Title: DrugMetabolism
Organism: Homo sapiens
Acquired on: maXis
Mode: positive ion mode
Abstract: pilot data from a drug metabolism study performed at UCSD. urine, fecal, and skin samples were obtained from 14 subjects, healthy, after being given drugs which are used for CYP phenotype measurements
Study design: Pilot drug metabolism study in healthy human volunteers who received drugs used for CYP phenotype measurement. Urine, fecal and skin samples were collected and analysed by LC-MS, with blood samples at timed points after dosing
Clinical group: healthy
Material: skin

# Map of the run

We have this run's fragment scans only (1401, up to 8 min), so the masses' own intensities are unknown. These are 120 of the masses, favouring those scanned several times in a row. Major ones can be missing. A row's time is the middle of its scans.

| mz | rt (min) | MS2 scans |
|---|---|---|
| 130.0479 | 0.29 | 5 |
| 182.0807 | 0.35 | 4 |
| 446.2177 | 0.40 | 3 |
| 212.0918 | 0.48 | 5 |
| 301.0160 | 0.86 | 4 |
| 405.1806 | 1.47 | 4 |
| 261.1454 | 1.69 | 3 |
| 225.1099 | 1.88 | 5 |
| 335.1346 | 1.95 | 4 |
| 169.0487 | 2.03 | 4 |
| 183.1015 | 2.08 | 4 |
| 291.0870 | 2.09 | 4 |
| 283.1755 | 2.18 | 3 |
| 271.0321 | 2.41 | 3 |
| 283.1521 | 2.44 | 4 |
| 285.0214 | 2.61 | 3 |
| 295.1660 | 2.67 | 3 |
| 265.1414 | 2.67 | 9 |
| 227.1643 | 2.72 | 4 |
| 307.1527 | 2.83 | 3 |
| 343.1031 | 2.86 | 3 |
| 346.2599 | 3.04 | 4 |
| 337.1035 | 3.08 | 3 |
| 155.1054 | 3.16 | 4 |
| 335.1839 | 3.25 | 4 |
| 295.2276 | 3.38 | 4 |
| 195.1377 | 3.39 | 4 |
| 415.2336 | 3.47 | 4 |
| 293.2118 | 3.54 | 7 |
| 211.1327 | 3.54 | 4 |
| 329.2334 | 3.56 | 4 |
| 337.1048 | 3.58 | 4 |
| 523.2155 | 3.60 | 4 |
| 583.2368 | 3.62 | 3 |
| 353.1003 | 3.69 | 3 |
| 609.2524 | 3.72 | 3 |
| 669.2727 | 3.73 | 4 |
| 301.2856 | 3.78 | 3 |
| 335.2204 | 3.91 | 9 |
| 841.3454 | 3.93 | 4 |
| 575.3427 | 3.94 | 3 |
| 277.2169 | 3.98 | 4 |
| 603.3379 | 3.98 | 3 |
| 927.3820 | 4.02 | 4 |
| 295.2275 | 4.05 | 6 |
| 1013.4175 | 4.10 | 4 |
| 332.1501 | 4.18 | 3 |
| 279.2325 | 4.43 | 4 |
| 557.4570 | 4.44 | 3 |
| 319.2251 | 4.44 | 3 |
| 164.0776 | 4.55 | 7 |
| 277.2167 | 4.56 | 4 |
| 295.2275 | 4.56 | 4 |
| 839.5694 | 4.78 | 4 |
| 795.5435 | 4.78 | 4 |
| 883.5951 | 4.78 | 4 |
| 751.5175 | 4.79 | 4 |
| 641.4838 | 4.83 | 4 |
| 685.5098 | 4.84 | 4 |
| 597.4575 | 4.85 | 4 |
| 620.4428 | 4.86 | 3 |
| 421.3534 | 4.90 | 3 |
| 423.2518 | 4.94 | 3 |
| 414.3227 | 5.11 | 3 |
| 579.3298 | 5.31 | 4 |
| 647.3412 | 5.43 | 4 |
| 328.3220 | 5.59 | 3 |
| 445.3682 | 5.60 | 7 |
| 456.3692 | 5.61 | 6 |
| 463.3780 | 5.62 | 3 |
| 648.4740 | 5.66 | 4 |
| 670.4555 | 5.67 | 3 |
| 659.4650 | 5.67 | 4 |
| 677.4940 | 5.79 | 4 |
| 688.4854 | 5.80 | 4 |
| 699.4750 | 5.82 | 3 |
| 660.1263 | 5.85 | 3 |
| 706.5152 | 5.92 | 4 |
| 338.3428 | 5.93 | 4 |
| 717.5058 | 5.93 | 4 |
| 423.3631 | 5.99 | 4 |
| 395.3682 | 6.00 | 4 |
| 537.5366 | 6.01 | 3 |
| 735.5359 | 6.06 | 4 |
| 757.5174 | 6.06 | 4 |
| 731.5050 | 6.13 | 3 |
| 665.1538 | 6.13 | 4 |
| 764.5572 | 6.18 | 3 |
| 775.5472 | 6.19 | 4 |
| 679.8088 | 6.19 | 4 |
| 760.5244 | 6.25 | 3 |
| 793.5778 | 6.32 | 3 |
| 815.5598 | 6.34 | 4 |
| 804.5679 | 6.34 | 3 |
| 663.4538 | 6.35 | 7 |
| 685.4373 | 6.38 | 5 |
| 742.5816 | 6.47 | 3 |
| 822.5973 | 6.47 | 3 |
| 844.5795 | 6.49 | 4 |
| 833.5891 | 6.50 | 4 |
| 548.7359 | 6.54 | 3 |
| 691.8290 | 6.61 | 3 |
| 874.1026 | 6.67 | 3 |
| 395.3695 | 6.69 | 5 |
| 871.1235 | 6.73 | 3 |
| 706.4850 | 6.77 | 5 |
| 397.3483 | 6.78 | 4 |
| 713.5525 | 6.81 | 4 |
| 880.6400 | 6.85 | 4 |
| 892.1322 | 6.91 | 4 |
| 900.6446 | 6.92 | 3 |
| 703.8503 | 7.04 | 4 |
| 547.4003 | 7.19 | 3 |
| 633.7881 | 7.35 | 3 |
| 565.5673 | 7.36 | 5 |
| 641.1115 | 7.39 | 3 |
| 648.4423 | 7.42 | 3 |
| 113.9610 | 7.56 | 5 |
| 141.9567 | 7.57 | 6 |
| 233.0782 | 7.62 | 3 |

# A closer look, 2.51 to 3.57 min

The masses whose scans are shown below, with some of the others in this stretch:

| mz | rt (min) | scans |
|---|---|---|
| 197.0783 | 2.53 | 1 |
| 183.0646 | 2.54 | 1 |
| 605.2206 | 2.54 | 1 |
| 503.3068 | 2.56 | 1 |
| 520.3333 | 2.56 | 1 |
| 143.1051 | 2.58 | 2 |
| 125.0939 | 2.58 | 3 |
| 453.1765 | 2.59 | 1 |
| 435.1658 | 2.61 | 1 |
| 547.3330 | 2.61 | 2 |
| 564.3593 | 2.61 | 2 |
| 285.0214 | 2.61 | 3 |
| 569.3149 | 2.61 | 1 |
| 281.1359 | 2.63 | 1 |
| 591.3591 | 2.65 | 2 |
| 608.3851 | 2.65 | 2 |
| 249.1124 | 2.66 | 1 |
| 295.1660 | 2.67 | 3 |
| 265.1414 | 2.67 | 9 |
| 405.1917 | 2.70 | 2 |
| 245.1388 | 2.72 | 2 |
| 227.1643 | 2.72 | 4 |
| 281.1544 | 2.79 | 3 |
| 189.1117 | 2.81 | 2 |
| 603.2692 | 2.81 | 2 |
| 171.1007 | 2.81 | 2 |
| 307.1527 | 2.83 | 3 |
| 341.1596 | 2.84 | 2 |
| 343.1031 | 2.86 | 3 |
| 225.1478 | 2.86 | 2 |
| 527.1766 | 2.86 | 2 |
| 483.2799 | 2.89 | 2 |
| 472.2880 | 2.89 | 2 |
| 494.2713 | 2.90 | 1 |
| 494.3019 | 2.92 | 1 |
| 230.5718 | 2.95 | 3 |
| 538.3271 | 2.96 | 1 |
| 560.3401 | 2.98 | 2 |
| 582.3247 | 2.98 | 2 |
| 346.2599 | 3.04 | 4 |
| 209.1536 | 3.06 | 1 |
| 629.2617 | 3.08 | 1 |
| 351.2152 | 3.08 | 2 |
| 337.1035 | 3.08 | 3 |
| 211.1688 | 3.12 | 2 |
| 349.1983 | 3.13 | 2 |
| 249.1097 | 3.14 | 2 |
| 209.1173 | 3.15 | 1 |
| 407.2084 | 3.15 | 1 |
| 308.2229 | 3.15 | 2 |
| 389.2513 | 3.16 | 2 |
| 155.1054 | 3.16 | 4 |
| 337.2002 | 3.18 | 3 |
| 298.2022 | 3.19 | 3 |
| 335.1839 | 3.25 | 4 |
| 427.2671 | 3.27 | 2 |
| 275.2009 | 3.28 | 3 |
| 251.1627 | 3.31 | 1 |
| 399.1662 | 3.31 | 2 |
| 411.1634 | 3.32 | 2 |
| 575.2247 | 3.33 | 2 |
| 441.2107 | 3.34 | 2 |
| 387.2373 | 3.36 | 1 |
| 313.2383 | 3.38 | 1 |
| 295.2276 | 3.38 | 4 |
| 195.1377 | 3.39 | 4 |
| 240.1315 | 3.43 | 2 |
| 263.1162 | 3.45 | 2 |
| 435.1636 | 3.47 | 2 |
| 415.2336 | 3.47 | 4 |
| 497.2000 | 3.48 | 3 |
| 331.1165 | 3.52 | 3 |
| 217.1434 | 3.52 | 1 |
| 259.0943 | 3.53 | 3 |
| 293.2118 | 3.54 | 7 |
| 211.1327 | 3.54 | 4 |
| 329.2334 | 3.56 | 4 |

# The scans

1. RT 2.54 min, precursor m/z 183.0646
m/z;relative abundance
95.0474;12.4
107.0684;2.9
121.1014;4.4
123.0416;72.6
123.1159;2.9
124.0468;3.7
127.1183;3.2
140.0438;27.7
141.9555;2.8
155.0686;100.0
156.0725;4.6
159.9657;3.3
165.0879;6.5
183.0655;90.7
Likely Syringaldehyde, COc1cc(C=O)cc(OC)c1O (C9H10O4, [M+H]+). Likely class: Phenols. A better scan would help confirm this.
Fragment ions:
- m/z 95.0474 C6H7O+ (loss of C3H4O3)
- m/z 155.0686 C8H11O3+ (loss of CO)
- m/z 183.0655 C9H11O4+ precursor
Structure candidates for C9H10O4 [M+H]+, most likely first:
- Syringaldehyde, COc1cc(C=O)cc(OC)c1O (0.76)
- none of these (0.24)

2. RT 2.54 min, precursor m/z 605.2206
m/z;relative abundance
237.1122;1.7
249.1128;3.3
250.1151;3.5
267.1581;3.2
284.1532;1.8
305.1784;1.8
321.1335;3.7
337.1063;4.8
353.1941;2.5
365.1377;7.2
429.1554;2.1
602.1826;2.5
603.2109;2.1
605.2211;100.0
Tentatively Lyoniresinol 9'-glucoside, COc1cc(C2c3c(cc(OC)c(O)c3OC)CC(CO)C2COC2OC(CO)C(O)C(O)C2O)cc(OC)c1O or a related isomer (C28H38O13, [M+Na]+). A better scan would help confirm this.
Fragment ions:
- m/z 237.1122 C13H17O4+
- m/z 249.1128 C14H17O4+
- m/z 321.1335 C17H21O6+
- m/z 605.2211 C28H38NaO13+ precursor

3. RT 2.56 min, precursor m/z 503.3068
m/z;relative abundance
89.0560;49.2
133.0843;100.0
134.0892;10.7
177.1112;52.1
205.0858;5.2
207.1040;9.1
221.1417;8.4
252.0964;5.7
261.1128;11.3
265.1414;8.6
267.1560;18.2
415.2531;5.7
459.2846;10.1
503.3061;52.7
C22H46O12, seen as [M+H]+; assigned to undecaethylene glycol, OCCOCCOCCOCCOCCOCCOCCOCCOCCOCCOCCO. Likely class: Organooxygen compounds.
Fragment ions:
- m/z 133.0843 C6H13O3+
- m/z 177.1112 C8H17O4+
- m/z 205.0858 C12H13O3+
- m/z 261.1128 C15H17O4+
- m/z 265.1414 C15H21O4+
- m/z 267.1560 C15H23O4+
- m/z 415.2531 C18H39O10+ (loss of C4H8O2)
- m/z 503.3061 C22H47O12+ precursor
Structure candidates for C22H46O12 [M+H]+, most likely first:
- undecaethylene glycol, OCCOCCOCCOCCOCCOCCOCCOCCOCCOCCOCCO (0.90)
- none of these (0.10)

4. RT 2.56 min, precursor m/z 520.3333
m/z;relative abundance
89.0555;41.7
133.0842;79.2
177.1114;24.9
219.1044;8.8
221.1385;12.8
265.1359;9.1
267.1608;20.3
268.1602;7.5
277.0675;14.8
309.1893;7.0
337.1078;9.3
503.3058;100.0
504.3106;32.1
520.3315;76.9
Elutes with scan 3, and the two masses fit one molecule, C22H46O12, as [M+H]+ there and [M+NH4]+ here. The ion is then C22H50NO12+.
Fragment ions:
- m/z 133.0842 C6H13O3+
- m/z 177.1114 C8H17O4+
- m/z 221.1385 C10H21O5+
- m/z 503.3058 C22H47O12+ (loss of NH3)
- m/z 520.3315 C22H50NO12+ precursor

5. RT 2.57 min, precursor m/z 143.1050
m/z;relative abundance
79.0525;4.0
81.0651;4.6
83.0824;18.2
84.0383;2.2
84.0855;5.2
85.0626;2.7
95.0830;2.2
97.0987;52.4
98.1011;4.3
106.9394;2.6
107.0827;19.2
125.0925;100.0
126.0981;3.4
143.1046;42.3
The ion is C8H15O2+. A better scan would help confirm this.

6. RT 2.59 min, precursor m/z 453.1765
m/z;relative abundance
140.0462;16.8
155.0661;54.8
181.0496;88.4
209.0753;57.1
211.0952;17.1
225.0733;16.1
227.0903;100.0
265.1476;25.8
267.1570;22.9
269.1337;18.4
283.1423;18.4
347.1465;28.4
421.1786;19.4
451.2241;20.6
The ion at 227.0903 would be the monomer if this is a proton-bound dimer. Tentative formulas, best first: C23H25N4O6+, score 0.46.

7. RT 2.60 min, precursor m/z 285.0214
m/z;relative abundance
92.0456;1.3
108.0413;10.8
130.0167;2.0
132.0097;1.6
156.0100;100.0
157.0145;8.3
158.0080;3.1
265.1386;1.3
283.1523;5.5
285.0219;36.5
Likely Sulfachloropyridazine, Nc1ccc(S(=O)(=O)Nc2ccc(Cl)nn2)cc1 (C10H9ClN4O2S, [M+H]+). Likely class: Benzene and substituted derivatives.
Fragment ions:
- m/z 156.0100 C6H6NO2S+ (loss of C4H4ClN3)
- m/z 285.0219 C10H10ClN4O2S+ precursor
Structure candidates for C10H9ClN4O2S [M+H]+, most likely first:
- Sulfachloropyridazine, Nc1ccc(S(=O)(=O)Nc2ccc(Cl)nn2)cc1 (0.90)
- Sulfaclozine, Nc1ccc(S(=O)(=O)Nc2cncc(Cl)n2)cc1 (0.04)
- none of these (0.06)

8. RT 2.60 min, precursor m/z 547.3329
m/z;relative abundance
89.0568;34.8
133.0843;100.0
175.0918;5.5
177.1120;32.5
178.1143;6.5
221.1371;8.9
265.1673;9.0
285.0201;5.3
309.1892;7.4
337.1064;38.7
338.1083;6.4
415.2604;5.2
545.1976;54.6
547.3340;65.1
Tentatively dodecaethylene glycol, OCCOCCOCCOCCOCCOCCOCCOCCOCCOCCOCCOCCO (C24H50O13, [M+H]+). Likely class: Organooxygen compounds.
Fragment ions:
- m/z 133.0843 C6H13O3+
- m/z 177.1120 C8H17O4+
- m/z 221.1371 C10H21O5+
- m/z 309.1892 C14H29O7+
- m/z 547.3340 C24H51O13+ precursor
Structure candidates for C24H50O13 [M+H]+, most likely first:
- dodecaethylene glycol, OCCOCCOCCOCCOCCOCCOCCOCCOCCOCCOCCOCCO (0.58)
- none of these (0.42)

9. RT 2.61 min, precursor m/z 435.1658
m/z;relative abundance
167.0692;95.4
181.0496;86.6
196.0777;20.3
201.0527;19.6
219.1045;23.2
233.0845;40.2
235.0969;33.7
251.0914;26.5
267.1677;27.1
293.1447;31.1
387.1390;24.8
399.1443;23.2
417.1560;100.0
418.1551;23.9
Ion formula probably C22H27O9+.
Fragment ions:
- m/z 167.0692 C9H11O3+
- m/z 181.0496 C9H9O4+
- m/z 201.0527 C12H9O3+
- m/z 235.0969 C13H15O4+
- m/z 251.0914 C13H15O5+ (loss of C9H12O4)
- m/z 387.1390 C21H23O7+ (loss of CH4O2)
- m/z 399.1443 C22H23O7+ (loss of 2 H2O)
- m/z 417.1560 C22H25O8+ (loss of H2O)
Structure candidates for C22H26O9 [M+H]+, most likely first:
- Ciwujiatone, COc1cc(C(=O)C2COC(c3cc(OC)c(O)c(OC)c3)C2CO)cc(OC)c1O (0.31)
- none of these (0.69)

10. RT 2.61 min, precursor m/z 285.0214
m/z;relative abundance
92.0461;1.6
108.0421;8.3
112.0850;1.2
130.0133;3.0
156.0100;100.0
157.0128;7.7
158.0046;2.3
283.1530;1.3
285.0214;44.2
C10H9ClN4O2S, seen as [M+H]+; assigned to Sulfachloropyridazine, Nc1ccc(S(=O)(=O)Nc2ccc(Cl)nn2)cc1. Likely class: Benzene and substituted derivatives.
Fragment ions:
- m/z 156.0100 C6H6NO2S+ (loss of C4H4ClN3)
- m/z 285.0214 C10H10ClN4O2S+ precursor
Structure candidates for C10H9ClN4O2S [M+H]+, most likely first:
- Sulfachloropyridazine, Nc1ccc(S(=O)(=O)Nc2ccc(Cl)nn2)cc1 (0.90)
- Sulfaclozine, Nc1ccc(S(=O)(=O)Nc2cncc(Cl)n2)cc1 (0.04)
- none of these (0.06)

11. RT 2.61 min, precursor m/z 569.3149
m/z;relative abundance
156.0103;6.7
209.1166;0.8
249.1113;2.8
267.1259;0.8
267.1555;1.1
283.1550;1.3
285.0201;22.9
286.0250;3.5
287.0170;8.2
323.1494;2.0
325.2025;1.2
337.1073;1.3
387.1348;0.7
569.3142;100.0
Appears at about the same time as scan 8, and together they fit one molecule, C24H50O13, as [M+H]+ there and [M+Na]+ here. Likely dodecaethylene glycol, OCCOCCOCCOCCOCCOCCOCCOCCOCCOCCOCCOCCO (C24H50O13, [M+Na]+). This ion alone may not settle the call.
Fragment ions:
- m/z 249.1113 C14H17O4+
- m/z 283.1550 C15H23O5+
- m/z 337.1073 C11H22NaO10+
- m/z 569.3142 C24H50NaO13+ precursor

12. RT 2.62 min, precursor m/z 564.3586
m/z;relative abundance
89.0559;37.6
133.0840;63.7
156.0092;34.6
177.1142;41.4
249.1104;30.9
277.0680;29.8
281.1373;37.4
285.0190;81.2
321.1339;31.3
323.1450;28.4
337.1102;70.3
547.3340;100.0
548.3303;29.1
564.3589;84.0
Appears at about the same time as scan 11, and together they fit one molecule, C24H50O13, as [M+Na]+ there and [M+NH4]+ here. The ion is then C24H54NO13+.

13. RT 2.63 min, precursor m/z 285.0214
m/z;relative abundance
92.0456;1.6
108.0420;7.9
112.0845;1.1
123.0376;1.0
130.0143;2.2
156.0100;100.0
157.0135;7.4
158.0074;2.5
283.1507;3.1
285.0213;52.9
C10H9ClN4O2S, seen as [M+H]+; assigned to Sulfachloropyridazine, Nc1ccc(S(=O)(=O)Nc2ccc(Cl)nn2)cc1. Likely class: Benzene and substituted derivatives.
Fragment ions:
- m/z 156.0100 C6H6NO2S+ (loss of C4H4ClN3)
- m/z 285.0213 C10H10ClN4O2S+ precursor
Structure candidates for C10H9ClN4O2S [M+H]+, most likely first:
- Sulfachloropyridazine, Nc1ccc(S(=O)(=O)Nc2ccc(Cl)nn2)cc1 (0.90)
- Sulfaclozine, Nc1ccc(S(=O)(=O)Nc2cncc(Cl)n2)cc1 (0.04)
- none of these (0.06)

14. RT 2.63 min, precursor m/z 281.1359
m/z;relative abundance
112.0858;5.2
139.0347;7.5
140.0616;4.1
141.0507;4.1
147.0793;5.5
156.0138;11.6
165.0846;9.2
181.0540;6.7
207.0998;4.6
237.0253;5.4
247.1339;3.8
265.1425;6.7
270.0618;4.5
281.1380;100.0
Ion formula probably C15H21O5+. A better scan would help confirm this.

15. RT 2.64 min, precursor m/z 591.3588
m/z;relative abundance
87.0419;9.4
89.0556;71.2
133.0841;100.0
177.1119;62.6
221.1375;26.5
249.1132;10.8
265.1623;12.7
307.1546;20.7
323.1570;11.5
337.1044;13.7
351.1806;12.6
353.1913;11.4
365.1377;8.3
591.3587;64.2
Likely HO-PEG13-OH, OCCOCCOCCOCCOCCOCCOCCOCCOCCOCCOCCOCCOCCO (C26H54O14, [M+H]+). Likely class: Organooxygen compounds.
Fragment ions:
- m/z 133.0841 C6H13O3+
- m/z 177.1119 C8H17O4+
- m/z 221.1375 C10H21O5+
- m/z 249.1132 C14H17O4+
- m/z 265.1623 C12H25O6+
- m/z 307.1546 C17H23O5+
- m/z 591.3587 C26H55O14+ precursor
Structure candidates for C26H54O14 [M+H]+, most likely first:
- HO-PEG13-OH, OCCOCCOCCOCCOCCOCCOCCOCCOCCOCCOCCOCCOCCO (0.83)
- none of these (0.17)

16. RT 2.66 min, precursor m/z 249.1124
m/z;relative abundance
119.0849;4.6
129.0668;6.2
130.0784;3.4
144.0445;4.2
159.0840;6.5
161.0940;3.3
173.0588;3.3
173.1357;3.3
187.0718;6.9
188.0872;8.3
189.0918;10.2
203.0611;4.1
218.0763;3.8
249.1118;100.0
Ion formula probably C14H17O4+.

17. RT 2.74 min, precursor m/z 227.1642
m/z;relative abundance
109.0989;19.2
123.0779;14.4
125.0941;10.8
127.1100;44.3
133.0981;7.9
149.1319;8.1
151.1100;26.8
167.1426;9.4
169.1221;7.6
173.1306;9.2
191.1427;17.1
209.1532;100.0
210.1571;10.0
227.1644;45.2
Ion C13H23O3+, likely [M+H]+ of C13H22O3; structure open.
Fragment ions:
- m/z 125.0941 C8H13O+ (loss of C5H10O2)
- m/z 127.1100 C8H15O+ (loss of C5H8O2)
- m/z 149.1319 C11H17+ (loss of C2H6O3)
- m/z 151.1100 C10H15O+ (loss of C3H8O2)
- m/z 167.1426 C11H19O+ (loss of C2H4O2)
- m/z 169.1221 C10H17O2+ (loss of C3H6O)
- m/z 173.1306 C13H17+ (loss of 3 H2O)
- m/z 191.1427 C13H19O+ (loss of 2 H2O)
- m/z 209.1532 C13H21O2+ (loss of H2O)
- m/z 227.1644 C13H23O3+ precursor
Structure candidates for C13H22O3 [M+H]+, most likely first:
- 6,6-dimethyl-2,5,10-undecanetrione, CC(=O)CCCC(C)(C)C(=O)CCC(C)=O (0.19)
- none of these (0.81)

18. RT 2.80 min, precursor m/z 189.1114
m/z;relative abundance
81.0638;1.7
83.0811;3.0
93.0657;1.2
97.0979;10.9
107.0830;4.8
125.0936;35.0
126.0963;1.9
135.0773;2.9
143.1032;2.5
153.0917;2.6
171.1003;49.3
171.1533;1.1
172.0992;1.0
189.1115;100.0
[M+H]+, C9H16O4, O=C(O)CCCCCCCC(=O)O, Azelaic acid [level 2]. Class: Lipids and lipid-like molecules / Fatty Acyls.
Fragment ions:
- m/z 153.0917 C9H13O2+ (loss of 2 H2O)
- m/z 171.1003 C9H15O3+ (loss of H2O)
- m/z 189.1115 C9H17O4+ precursor

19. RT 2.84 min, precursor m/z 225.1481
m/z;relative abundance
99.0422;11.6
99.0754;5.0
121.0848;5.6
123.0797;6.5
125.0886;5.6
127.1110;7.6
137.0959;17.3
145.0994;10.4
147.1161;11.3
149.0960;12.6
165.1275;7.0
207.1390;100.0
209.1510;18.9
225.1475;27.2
Ion C13H21O3+, likely [M+H]+ of C13H20O3; structure open.
Fragment ions:
- m/z 99.0422 C5H7O2+ (loss of C8H14O)
- m/z 121.0848 C5H13O3+ (loss of C8H8)
- m/z 123.0797 C8H11O+ (loss of C5H10O2)
- m/z 127.1110 C8H15O+ (loss of C5H6O2)
- m/z 137.0959 C9H13O+ (loss of C4H8O2)
- m/z 145.0994 C11H13+
- m/z 147.1161 C11H15+ (loss of C2H6O3)
- m/z 149.0960 C10H13O+ (loss of C3H8O2)
- m/z 165.1275 C11H17O+ (loss of C2H4O2)
- m/z 207.1390 C13H19O2+ (loss of H2O)
- m/z 225.1475 C13H21O3+ precursor

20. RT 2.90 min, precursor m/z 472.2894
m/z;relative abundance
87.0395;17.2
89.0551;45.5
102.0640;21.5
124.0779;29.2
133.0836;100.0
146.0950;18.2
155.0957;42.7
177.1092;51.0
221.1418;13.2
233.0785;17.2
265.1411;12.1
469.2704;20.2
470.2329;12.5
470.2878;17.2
Low-mass fragments fit 102.0640 C3H8N3O+.

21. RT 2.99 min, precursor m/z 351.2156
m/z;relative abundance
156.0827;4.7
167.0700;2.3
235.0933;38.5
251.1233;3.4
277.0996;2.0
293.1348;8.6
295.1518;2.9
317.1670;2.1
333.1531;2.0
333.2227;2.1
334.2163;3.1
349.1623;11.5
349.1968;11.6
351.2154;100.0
The ion is C18H32NaO5+. This ion alone may not settle the call.
Fragment ions:
- m/z 167.0700 C9H11O3+
- m/z 235.0933 C11H16NaO4+ (loss of C7H16O)
- m/z 251.1233 C12H20NaO4+ (loss of C6H12O)
- m/z 293.1348 C14H22NaO5+ (loss of C4H10)
- m/z 295.1518 C14H24NaO5+ (loss of C4H8)
- m/z 351.2154 C18H32NaO5+ precursor

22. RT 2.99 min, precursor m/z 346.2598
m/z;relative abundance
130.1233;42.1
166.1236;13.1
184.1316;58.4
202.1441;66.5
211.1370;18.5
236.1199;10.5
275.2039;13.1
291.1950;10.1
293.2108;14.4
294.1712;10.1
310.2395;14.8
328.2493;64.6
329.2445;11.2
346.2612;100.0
Ion C18H36NO5+, likely [M+H]+ of C18H35NO5; structure open. A better scan would help confirm this.
Fragment ions:
- m/z 130.1233 C7H16NO+
- m/z 166.1236 C10H16NO+
- m/z 184.1316 C10H18NO2+ (loss of C8H18O3)
- m/z 202.1441 C10H20NO3+ (loss of C8H16O2)
- m/z 293.2108 C18H29O3+ (loss of 2 H2O + NH3)
- m/z 310.2395 C18H32NO3+ (loss of 2 H2O)
- m/z 328.2493 C18H34NO4+ (loss of H2O)
- m/z 346.2612 C18H36NO5+ precursor

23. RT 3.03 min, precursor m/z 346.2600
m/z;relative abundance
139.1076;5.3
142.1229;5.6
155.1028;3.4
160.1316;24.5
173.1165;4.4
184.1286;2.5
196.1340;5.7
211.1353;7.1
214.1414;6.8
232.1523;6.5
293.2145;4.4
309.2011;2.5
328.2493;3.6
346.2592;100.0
Ion C18H36NO5+, likely [M+H]+ of C18H35NO5; structure open. A better scan would help confirm this.
Fragment ions:
- m/z 142.1229 C8H16NO+
- m/z 160.1316 C8H18NO2+ (loss of C10H18O3)
- m/z 173.1165 C9H17O3+ (loss of C9H19NO2)
- m/z 214.1414 C11H20NO3+ (loss of C7H16O2)
- m/z 232.1523 C11H22NO4+ (loss of C7H14O)
- m/z 328.2493 C18H34NO4+ (loss of H2O)
- m/z 346.2592 C18H36NO5+ precursor

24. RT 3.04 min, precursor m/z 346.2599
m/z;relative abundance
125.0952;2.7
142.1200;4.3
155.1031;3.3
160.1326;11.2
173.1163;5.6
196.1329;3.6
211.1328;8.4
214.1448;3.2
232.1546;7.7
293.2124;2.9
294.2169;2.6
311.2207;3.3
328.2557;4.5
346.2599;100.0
Ion C18H36NO5+, likely [M+H]+ of C18H35NO5; structure open.
Fragment ions:
- m/z 125.0952 C8H13O+
- m/z 160.1326 C8H18NO2+ (loss of C10H18O3)
- m/z 173.1163 C9H17O3+ (loss of C9H19NO2)
- m/z 214.1448 C11H20NO3+ (loss of C7H16O2)
- m/z 232.1546 C11H22NO4+ (loss of C7H14O)
- m/z 293.2124 C18H29O3+ (loss of 2 H2O + NH3)
- m/z 311.2207 C18H31O4+ (loss of H2O + NH3)
- m/z 346.2599 C18H36NO5+ precursor

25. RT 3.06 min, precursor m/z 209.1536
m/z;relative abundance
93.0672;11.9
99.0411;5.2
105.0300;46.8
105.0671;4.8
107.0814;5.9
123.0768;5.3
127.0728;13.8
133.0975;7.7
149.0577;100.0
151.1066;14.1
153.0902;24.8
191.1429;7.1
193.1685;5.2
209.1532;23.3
Ion formula probably C13H21O2+. Much of the strong signal is not assigned to this ion.

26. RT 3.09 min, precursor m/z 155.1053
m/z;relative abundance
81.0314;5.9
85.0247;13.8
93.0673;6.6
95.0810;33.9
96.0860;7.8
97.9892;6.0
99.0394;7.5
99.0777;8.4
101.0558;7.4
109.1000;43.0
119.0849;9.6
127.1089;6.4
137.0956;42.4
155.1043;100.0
The ion is C9H15O2+. A better scan would help confirm this.

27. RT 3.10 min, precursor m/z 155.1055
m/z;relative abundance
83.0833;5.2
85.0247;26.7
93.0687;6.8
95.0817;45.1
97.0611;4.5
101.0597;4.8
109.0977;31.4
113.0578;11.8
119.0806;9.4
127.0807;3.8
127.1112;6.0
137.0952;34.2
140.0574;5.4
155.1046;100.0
The ion is C9H15O2+. A better scan would help confirm this.

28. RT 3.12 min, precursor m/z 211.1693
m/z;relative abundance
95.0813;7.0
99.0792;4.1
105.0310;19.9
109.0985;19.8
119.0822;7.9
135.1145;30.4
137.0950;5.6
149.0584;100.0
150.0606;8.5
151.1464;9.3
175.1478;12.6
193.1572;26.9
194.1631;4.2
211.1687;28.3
Ion C13H23O2+, likely [M+H]+ of C13H22O2; structure open. Much of the strong signal is not assigned to this ion.

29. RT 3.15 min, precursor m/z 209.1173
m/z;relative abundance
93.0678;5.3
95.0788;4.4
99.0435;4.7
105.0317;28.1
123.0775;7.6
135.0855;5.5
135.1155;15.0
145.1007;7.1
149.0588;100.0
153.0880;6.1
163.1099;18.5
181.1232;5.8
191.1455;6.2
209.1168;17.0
The ion is C12H17O3+.
Fragment ions:
- m/z 93.0678 C7H9+ (loss of C5H8O3)
- m/z 99.0435 C5H7O2+ (loss of C7H10O)
- m/z 105.0317 C7H5O+ (loss of C5H12O2)
- m/z 135.1155 C10H15+ (loss of C2H2O3)
- m/z 145.1007 C11H13+ (loss of CH2O2 + H2O)
- m/z 149.0588 C9H9O2+ (loss of C3H8O)
- m/z 163.1099 C11H15O+ (loss of CH2O2)
- m/z 181.1232 C11H17O2+ (loss of CO)
- m/z 209.1168 C12H17O3+ precursor

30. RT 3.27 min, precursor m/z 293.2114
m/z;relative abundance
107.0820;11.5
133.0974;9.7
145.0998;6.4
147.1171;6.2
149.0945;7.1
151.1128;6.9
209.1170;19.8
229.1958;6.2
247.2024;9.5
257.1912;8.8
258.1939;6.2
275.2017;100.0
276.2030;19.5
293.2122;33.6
The ion is C18H29O3+. Likely class: Fatty Acyls.
Fragment ions:
- m/z 145.0998 C11H13+ (loss of C7H16O3)
- m/z 147.1171 C11H15+ (loss of C7H14O3)
- m/z 149.0945 C10H13O+ (loss of C8H16O2)
- m/z 151.1128 C10H15O+ (loss of C8H14O2)
- m/z 209.1170 C12H17O3+ (loss of C6H12)
- m/z 229.1958 C17H25+ (loss of CH2O2 + H2O)
- m/z 247.2024 C17H27O+ (loss of CH2O2)
- m/z 257.1912 C18H25O+ (loss of 2 H2O)
- m/z 275.2017 C18H27O2+ (loss of H2O)
- m/z 293.2122 C18H29O3+ precursor

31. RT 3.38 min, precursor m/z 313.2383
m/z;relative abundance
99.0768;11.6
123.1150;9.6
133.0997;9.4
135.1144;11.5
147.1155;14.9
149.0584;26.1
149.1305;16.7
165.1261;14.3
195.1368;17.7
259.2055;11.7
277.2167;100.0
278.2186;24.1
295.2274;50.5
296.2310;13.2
The ion is C18H33O4+.
Fragment ions:
- m/z 123.1150 C9H15+ (loss of C9H18O4)
- m/z 133.0997 C10H13+
- m/z 147.1155 C11H15+
- m/z 149.0584 C9H9O2+
- m/z 149.1305 C11H17+ (loss of C7H16O4)
- m/z 165.1261 C11H17O+ (loss of C7H16O3)
- m/z 195.1368 C12H19O2+ (loss of C6H14O2)
- m/z 259.2055 C18H27O+ (loss of 3 H2O)
- m/z 277.2167 C18H29O2+ (loss of 2 H2O)
- m/z 295.2274 C18H31O3+ (loss of H2O)

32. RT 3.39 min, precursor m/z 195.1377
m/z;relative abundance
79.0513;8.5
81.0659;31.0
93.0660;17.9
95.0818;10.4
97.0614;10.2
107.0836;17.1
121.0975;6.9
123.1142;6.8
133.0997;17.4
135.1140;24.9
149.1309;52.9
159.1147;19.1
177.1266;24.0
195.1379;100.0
The ion is C12H19O2+.
Fragment ions:
- m/z 107.0836 C8H11+ (loss of C4H8O2)
- m/z 133.0997 C10H13+ (loss of C2H6O2)
- m/z 149.1309 C11H17+ (loss of CH2O2)
- m/z 159.1147 C12H15+ (loss of 2 H2O)
- m/z 177.1266 C12H17O+ (loss of H2O)
- m/z 195.1379 C12H19O2+ precursor

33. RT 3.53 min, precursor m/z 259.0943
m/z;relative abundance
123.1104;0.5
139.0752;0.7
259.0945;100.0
Ion C13H16NaO4+, likely [M+Na]+ of C13H16O4; structure open. Likely class: Benzene and substituted derivatives. This ion alone may not settle the call.
Fragment ions:
- m/z 139.0752 C8H11O2+ (loss of C5H5NaO2)
- m/z 259.0945 C13H16NaO4+ precursor

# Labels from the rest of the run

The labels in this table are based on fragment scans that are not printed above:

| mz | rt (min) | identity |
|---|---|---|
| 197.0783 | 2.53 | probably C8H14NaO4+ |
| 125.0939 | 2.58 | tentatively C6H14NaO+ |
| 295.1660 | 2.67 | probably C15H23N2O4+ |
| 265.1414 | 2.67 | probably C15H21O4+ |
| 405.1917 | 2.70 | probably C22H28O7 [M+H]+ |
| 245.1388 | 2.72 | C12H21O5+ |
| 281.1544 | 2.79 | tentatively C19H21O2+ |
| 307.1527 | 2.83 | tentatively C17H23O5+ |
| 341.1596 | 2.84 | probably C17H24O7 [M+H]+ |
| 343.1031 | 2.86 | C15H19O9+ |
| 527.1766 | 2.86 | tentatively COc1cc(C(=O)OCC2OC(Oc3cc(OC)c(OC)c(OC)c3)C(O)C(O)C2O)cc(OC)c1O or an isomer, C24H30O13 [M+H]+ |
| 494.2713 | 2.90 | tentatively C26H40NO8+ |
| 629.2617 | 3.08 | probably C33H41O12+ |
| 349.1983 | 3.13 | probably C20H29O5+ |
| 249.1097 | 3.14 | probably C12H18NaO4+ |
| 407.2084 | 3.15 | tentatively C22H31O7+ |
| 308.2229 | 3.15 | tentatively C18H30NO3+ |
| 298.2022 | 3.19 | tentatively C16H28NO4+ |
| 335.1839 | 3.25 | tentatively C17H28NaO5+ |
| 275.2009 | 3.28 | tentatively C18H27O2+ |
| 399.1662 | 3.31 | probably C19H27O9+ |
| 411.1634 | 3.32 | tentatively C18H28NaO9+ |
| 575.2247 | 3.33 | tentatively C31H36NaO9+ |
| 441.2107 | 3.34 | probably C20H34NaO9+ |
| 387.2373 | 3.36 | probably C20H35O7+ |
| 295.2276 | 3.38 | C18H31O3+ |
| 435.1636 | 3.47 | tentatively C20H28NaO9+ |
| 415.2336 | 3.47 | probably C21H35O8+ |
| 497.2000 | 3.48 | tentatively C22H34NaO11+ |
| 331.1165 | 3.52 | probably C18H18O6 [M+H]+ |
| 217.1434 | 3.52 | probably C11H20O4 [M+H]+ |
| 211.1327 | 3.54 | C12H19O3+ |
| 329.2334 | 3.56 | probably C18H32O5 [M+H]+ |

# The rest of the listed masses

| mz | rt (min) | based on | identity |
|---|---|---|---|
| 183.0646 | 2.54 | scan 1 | likely Syringaldehyde, C9H10O4 [M+H]+ |
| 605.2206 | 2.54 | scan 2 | tentatively Lyoniresinol 9'-glucoside or an isomer, C28H38O13 [M+Na]+ |
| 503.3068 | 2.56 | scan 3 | undecaethylene glycol, C22H46O12 [M+H]+, usually a lab contaminant |
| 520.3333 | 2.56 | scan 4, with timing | probably [M+NH4]+ of the molecule that gives 503.3068 (undecaethylene glycol), usually a lab contaminant |
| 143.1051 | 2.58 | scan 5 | probably C8H15O2+ |
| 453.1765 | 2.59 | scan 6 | no label |
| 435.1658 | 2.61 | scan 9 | tentatively C22H27O9+ |
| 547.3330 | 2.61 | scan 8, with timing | probably [M+H]+ of the molecule that gives 569.3149 (likely dodecaethylene glycol), usually a lab contaminant |
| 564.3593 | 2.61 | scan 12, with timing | probably [M+NH4]+ of the molecule that gives 569.3149 (likely dodecaethylene glycol), usually a lab contaminant |
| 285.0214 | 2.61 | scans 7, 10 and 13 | likely Sulfachloropyridazine, C10H9ClN4O2S [M+H]+, often an added standard |
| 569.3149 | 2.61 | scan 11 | likely dodecaethylene glycol, C24H50O13 [M+Na]+, usually a lab contaminant |
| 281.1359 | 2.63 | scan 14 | tentatively C15H21O5+ |
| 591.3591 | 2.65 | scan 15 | likely HO-PEG13-OH, C26H54O14 [M+H]+, usually a lab contaminant |
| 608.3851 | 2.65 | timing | probably [M+NH4]+ of the molecule that gives 591.3591 (likely HO-PEG13-OH), usually a lab contaminant |
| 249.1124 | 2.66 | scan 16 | tentatively C14H17O4+ |
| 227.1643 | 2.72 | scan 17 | probably C13H22O3 [M+H]+ |
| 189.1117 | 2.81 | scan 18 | putatively Azelaic acid, C9H16O4 [M+H]+ |
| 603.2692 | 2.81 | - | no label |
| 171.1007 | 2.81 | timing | probably [M+H-H2O]+ of the molecule that gives 189.1117 (putatively Azelaic acid) |
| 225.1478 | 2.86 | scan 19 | probably C13H20O3 [M+H]+ |
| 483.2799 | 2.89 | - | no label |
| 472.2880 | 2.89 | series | probably a PEG-type polymer or detergent, one of a series 44.026 Da apart in neutral mass |
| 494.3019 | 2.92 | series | probably a PEG-type polymer or detergent, one of a series 44.026 Da apart in neutral mass |
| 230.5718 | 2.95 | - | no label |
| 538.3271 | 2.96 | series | probably a PEG-type polymer or detergent, one of a series 44.026 Da apart in neutral mass |
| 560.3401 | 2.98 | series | probably a PEG-type polymer or detergent, one of a series 44.026 Da apart in neutral mass |
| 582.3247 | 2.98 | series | probably a PEG-type polymer or detergent, one of a series 44.026 Da apart in neutral mass |
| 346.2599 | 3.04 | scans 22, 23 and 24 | probably C18H35NO5 [M+H]+ |
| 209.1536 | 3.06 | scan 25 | tentatively C13H21O2+ (the spectrum may be mixed) |
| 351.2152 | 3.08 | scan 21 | probably C18H32NaO5+ |
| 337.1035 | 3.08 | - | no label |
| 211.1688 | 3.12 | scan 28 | probably C13H22O2 [M+H]+ (the spectrum may be mixed) |
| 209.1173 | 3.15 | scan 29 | C12H17O3+ |
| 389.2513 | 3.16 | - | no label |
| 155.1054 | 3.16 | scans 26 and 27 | probably C9H15O2+ |
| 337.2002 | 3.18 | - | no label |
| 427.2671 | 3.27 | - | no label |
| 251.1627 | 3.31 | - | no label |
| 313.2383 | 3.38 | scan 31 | C18H33O4+ |
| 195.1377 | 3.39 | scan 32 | C12H19O2+ |
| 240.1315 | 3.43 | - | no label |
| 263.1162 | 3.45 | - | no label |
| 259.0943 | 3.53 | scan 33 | probably C13H16O4 [M+Na]+ |
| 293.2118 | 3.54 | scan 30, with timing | probably [M+H-2H2O]+ of the molecule that gives 329.2334 (C18H32O5) |

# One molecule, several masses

- At 2.56 min, 2 masses probably come from one molecule, undecaethylene glycol (C22H46O12), usually a lab contaminant: 503.3068 [M+H]+ and 520.3333 [M+NH4]+.
- At 2.61 min, 3 masses probably come from one molecule, likely dodecaethylene glycol (C24H50O13), usually a lab contaminant: 569.3149 [M+Na]+, 547.3330 [M+H]+ and 564.3593 [M+NH4]+.
- At 2.65 min, 2 masses probably come from one molecule, likely HO-PEG13-OH (C26H54O14), usually a lab contaminant: 591.3591 [M+H]+ and 608.3851 [M+NH4]+.
- At 2.81 min, 2 masses probably come from one molecule, putatively Azelaic acid (C9H16O4): 189.1117 [M+H]+ and 171.1007 [M+H-H2O]+.
- At 3.56 min, 2 masses probably come from one molecule, C18H32O5: 329.2334 [M+H]+ and 293.2118 [M+H-2H2O]+.